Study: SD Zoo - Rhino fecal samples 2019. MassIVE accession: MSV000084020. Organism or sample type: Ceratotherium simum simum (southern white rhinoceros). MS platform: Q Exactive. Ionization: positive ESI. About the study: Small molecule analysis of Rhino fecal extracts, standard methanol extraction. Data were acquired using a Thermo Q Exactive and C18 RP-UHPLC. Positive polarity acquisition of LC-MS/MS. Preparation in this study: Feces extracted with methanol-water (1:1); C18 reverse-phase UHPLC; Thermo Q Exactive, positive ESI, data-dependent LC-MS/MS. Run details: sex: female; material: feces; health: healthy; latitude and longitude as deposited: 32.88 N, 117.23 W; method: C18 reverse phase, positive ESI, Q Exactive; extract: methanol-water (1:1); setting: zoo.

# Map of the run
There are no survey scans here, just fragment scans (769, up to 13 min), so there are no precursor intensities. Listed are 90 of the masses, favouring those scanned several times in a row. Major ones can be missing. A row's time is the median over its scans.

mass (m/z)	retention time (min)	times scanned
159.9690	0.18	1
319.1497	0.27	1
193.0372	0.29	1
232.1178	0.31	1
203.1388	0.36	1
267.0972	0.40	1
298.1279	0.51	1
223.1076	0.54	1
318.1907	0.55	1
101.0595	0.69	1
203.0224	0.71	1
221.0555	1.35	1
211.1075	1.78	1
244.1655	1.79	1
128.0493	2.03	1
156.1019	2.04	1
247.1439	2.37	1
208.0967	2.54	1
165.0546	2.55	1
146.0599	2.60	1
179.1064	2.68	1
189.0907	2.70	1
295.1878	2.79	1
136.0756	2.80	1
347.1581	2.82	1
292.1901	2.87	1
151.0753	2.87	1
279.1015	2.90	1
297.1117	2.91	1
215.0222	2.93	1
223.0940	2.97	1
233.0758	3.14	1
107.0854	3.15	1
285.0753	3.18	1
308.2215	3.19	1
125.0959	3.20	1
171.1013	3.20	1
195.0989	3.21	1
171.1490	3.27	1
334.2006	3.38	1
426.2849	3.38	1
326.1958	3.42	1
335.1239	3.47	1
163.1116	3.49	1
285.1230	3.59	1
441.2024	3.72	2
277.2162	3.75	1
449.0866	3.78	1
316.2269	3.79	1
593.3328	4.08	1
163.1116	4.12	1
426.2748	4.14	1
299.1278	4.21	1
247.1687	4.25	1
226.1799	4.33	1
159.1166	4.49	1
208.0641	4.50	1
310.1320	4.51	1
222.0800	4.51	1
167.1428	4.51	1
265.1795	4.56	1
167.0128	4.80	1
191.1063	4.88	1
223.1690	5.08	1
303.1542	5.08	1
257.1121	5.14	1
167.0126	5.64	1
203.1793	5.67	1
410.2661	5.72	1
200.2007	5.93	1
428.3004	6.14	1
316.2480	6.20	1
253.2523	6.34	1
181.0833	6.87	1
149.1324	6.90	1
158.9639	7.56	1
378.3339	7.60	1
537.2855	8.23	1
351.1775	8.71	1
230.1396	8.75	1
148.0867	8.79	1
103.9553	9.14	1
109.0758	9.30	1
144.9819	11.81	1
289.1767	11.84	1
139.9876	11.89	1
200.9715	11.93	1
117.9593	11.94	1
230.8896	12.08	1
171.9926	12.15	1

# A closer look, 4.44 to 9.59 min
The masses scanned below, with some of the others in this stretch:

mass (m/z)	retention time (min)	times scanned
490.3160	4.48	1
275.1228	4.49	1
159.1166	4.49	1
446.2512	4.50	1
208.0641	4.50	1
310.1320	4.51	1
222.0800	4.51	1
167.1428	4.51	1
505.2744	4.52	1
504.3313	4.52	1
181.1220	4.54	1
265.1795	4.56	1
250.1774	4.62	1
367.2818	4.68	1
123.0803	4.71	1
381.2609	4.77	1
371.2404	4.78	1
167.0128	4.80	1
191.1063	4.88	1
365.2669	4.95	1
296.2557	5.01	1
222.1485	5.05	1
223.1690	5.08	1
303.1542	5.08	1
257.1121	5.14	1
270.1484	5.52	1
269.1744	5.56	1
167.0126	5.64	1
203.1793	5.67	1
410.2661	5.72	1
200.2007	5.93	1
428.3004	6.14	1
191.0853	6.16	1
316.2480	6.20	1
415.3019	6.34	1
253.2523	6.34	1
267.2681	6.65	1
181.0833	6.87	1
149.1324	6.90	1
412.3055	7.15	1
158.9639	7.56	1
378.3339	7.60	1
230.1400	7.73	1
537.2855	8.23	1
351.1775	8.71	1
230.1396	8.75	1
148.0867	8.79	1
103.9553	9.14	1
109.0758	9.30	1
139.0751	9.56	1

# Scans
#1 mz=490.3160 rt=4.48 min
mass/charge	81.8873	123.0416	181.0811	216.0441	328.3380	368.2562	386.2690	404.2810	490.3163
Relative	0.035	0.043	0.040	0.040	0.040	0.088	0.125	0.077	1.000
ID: Best ion formula, uncertain: C28H44NO6+. This scan alone may not settle the call.
Assigned peaks:
  368.2562: C21H36O5+•
  386.2690: C24H36NO3+
  490.3163: precursor

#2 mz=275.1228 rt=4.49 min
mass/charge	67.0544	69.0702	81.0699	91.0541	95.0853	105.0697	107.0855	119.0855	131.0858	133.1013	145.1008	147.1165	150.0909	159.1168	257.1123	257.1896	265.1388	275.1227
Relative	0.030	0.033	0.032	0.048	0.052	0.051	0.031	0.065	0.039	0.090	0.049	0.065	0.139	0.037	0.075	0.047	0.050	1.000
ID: Neutral losses: H2O to 257.1123. Tentative formulas, best first: C11H19N2O6+ 0.83. Top candidate: [M+H]+ of C11H18N2O6. Under C11H19N2O6+: peaks explained: 257.1123 C11H17N2O5+, 150.0909 C9H12NO+, 133.1013 C10H13+, 131.0858 C10H11+, 119.0855 C9H11+, 107.0855 C8H11+, 105.0697 C8H9+, 95.0853 C7H11+, 91.0541 C7H7+, 81.0699 C6H9+, 69.0702 C5H9+, 67.0544 C5H7+.

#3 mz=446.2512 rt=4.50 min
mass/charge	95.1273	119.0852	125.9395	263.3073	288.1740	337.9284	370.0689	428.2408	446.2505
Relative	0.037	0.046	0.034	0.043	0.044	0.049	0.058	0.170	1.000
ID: Best ion formula, uncertain: C23H37NNaO6+.
Assigned peaks:
  119.0852: C9H11+
  288.1740: C21H22N+
  428.2408: C23H35NNaO5+ loss of H2O
  446.2505: precursor

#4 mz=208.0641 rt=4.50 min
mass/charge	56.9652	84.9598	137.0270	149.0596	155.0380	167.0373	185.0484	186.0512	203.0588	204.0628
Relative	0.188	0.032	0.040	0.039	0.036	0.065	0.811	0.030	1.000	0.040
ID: Probably not a sample metabolite as such: calcium adduct ion, CaC9H14NO2+.

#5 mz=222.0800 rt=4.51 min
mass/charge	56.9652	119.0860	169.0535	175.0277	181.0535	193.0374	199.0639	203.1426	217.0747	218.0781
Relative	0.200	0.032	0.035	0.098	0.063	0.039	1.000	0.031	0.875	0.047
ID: Probably not a sample metabolite as such: calcium adduct ion, CaC10H16NO2+.

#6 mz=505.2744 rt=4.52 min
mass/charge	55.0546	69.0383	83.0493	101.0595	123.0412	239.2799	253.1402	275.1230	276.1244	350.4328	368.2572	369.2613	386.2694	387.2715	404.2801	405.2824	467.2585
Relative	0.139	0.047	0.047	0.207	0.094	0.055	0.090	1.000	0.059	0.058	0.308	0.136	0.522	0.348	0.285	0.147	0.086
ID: Fragments with one fitting formula: 101.0595 C5H9O2+, 55.0546 C4H7+.

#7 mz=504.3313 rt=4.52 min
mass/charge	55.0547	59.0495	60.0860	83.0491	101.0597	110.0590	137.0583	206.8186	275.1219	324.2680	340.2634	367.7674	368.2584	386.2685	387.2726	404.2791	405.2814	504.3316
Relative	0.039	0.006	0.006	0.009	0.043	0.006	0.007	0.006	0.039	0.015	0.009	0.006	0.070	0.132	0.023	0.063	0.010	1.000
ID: C29H46NO6+; most likely C29H45NO6 as [M+H]+. No structure assigned.
Assigned peaks:
  55.0547: C4H7+
  59.0495: C3H7O+
  83.0491: C5H7O+
  101.0597: C5H9O2+
  110.0590: C6H8NO+
  324.2680: C23H34N+
  340.2634: C23H34NO+
  368.2584: C24H34NO2+
  386.2685: C24H36NO3+
  404.2791: C24H38NO4+
  504.3316: precursor

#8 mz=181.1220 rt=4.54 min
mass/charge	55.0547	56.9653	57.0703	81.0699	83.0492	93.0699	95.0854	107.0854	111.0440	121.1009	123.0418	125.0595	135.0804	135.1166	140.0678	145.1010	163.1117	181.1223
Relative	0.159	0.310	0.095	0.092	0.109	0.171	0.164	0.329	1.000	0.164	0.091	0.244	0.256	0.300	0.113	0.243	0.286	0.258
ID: C11H17O2+; most likely C11H16O2 as [M+H]+. No structure assigned.
Assigned peaks:
  55.0547: C4H7+
  57.0703: C4H9+
  81.0699: C6H9+
  83.0492: C5H7O+ loss of C6H10O
  93.0699: C7H9+ loss of C4H8O2
  95.0854: C7H11+ loss of C4H6O2
  107.0854: C8H11+ loss of C3H6O2
  111.0440: C6H7O2+ loss of C5H10
  121.1009: C9H13+ loss of C2H4O2
  125.0595: C7H9O2+ loss of C4H8
  135.0804: C9H11O+ loss of C2H6O
  135.1166: C10H15+ loss of CH2O2
  145.1010: C11H13+ loss of 2 H2O
  163.1117: C11H15O+ loss of H2O
  181.1223: precursor

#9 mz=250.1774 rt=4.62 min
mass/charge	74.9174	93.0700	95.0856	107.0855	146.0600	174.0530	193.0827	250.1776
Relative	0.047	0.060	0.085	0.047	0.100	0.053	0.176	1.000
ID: Ion formula C13H25NNaO2+; adduct and structure open. Another ion of the same compound would help confirm this.

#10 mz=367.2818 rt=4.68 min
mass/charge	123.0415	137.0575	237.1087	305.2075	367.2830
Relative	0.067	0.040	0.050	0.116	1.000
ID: Best ion formula, uncertain: C20H40NaO4+. This scan alone may not settle the call.

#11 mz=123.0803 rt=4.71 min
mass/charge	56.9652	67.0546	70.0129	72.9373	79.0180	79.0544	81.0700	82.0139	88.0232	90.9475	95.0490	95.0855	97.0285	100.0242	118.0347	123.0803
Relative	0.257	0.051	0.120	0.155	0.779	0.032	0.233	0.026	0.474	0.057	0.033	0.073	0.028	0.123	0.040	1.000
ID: C8H11O+; most likely C8H10O as [M+H]+. No structure assigned.

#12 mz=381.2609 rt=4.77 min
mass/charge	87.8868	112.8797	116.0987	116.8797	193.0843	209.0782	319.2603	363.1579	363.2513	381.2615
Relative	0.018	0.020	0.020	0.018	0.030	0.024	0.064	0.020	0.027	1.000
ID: Best ion formula, uncertain: C20H38NaO5+.
Assigned peaks:
  193.0843: C9H14NaO3+
  209.0782: C9H14NaO4+
  319.2603: C19H36NaO2+ loss of CH2O3
  363.2513: C20H36NaO4+ loss of H2O
  381.2615: precursor

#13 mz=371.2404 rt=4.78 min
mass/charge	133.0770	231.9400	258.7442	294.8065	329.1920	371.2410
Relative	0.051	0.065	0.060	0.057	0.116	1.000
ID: Best ion formula, uncertain: C18H36NaO6+. This scan alone may not settle the call.

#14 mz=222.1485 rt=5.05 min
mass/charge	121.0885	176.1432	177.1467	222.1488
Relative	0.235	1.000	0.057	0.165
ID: Ion formula C13H20NO2+; adduct and structure open. Likely class: Carboxylic acids and derivatives.
Assigned peaks:
  121.0885: C8H11N+•
  176.1432: C12H18N+ loss of CH2O2
  222.1488: precursor

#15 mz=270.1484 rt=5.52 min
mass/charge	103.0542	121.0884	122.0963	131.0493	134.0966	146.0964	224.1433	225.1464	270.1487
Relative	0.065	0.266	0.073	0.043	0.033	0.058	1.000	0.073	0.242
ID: C17H20NO2+; most likely C17H19NO2 as [M+H]+. No structure assigned. Likely class: Carboxylic acids and derivatives.
Chance of each structure for C17H19NO2 [M+H]+:
  Cc1cc(C)cc(NC(Cc2ccccc2)C(=O)O)c1 (in silico): 12%
  2-(3,4-dimethylanilino)-3-phenylpropanoic acid, Cc1ccc(NC(Cc2ccccc2)C(=O)O)cc1C: 3%
  2-(2,6-dimethylanilino)-3-phenylpropanoic acid, Cc1cccc(C)c1NC(Cc1ccccc1)C(=O)O: 3%
  not listed: 82%
Assigned peaks:
  103.0542: C8H7+
  121.0884: C8H11N+•
  122.0963: C8H12N+
  131.0493: C9H7O+
  146.0964: C10H12N+
  224.1433: C16H18N+ loss of CH2O2
  270.1487: precursor

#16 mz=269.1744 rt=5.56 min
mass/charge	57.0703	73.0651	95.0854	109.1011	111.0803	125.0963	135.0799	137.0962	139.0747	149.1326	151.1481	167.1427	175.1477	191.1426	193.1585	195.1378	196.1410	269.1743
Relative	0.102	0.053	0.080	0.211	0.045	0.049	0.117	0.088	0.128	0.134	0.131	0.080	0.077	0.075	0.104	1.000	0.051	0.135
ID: C15H25O4+; most likely C15H24O4 as [M+H]+. No structure assigned.
Assigned peaks:
  57.0703: C4H9+
  73.0651: C4H9O+
  95.0854: C7H11+
  109.1011: C8H13+
  111.0803: C7H11O+
  125.0963: C8H13O+
  135.0799: C9H11O+
  137.0962: C9H13O+
  139.0747: C8H11O2+
  149.1326: C11H17+
  151.1481: C11H19+
  167.1427: C11H19O+
  175.1477: C13H19+ loss of C2H6O4
  191.1426: C13H19O+ loss of C2H6O3
  193.1585: C13H21O+ loss of C2H4O3
  195.1378: C12H19O2+ loss of C3H6O2
  269.1743: precursor

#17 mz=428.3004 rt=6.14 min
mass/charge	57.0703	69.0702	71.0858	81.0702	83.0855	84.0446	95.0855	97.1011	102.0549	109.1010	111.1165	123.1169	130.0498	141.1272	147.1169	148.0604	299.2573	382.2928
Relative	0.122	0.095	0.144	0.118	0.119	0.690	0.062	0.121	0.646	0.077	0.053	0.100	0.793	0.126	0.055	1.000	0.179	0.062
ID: C23H42NO6+; most likely C23H41NO6 as [M+H]+. No structure assigned. Likely class: Carboxylic acids and derivatives.
Assigned peaks:
  57.0703: C4H9+
  69.0702: C5H9+
  71.0858: C5H11+
  81.0702: C6H9+
  83.0855: C6H11+
  84.0446: C4H6NO+
  95.0855: C7H11+
  97.1011: C7H13+
  102.0549: C4H8NO2+
  109.1010: C8H13+
  111.1165: C8H15+
  123.1169: C9H15+
  130.0498: C5H8NO3+
  141.1272: C9H17O+
  147.1169: C11H15+
  148.0604: C5H10NO4+
  299.2573: C18H35O3+

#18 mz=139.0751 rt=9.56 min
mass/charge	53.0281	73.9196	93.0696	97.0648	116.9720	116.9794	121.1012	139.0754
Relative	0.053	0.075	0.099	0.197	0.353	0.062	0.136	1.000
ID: Best ion formula, uncertain: C8H11O2+. The call may need more than this one scan.

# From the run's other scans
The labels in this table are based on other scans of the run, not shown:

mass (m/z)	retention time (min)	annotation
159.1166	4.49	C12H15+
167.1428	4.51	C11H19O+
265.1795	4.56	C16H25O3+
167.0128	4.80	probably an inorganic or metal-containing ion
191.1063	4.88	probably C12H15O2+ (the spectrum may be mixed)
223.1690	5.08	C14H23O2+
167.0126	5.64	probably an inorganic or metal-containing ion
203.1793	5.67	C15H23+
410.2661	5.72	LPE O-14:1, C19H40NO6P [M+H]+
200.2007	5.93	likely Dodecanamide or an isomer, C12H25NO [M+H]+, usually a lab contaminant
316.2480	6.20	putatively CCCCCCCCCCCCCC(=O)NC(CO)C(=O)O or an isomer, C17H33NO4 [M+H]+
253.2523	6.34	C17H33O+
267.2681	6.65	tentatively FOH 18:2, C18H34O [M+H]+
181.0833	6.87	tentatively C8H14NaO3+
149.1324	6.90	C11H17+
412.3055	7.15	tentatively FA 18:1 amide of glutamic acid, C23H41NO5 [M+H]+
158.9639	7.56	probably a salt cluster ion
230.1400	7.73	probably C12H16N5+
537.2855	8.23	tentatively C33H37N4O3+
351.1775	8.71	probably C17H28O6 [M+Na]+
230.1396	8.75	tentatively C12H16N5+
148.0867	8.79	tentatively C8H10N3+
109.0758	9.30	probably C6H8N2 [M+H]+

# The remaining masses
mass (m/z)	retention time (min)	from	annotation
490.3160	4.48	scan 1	tentatively C28H44NO6+
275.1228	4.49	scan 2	unknown
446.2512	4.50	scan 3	tentatively C23H37NNaO6+
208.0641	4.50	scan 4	probably a calcium adduct ion
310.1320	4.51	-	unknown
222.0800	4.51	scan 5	probably a calcium adduct ion
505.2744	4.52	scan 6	unknown
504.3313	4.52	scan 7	probably C29H45NO6 [M+H]+
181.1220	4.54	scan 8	probably C11H16O2 [M+H]+
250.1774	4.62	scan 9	probably C13H25NNaO2+
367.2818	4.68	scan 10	tentatively C20H40NaO4+
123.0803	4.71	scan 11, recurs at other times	probably C8H10O [M+H]+ (perhaps background, or a peak's tail)
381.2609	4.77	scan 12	tentatively C20H38NaO5+
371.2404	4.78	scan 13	tentatively C18H36NaO6+
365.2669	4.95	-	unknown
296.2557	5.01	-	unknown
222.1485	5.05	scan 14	C13H20NO2+
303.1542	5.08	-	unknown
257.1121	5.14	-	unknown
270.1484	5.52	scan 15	probably C17H19NO2 [M+H]+
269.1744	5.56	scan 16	probably C15H24O4 [M+H]+
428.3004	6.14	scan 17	probably C23H41NO6 [M+H]+
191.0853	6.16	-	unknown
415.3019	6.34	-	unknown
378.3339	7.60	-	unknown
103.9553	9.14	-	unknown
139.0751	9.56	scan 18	tentatively C8H11O2+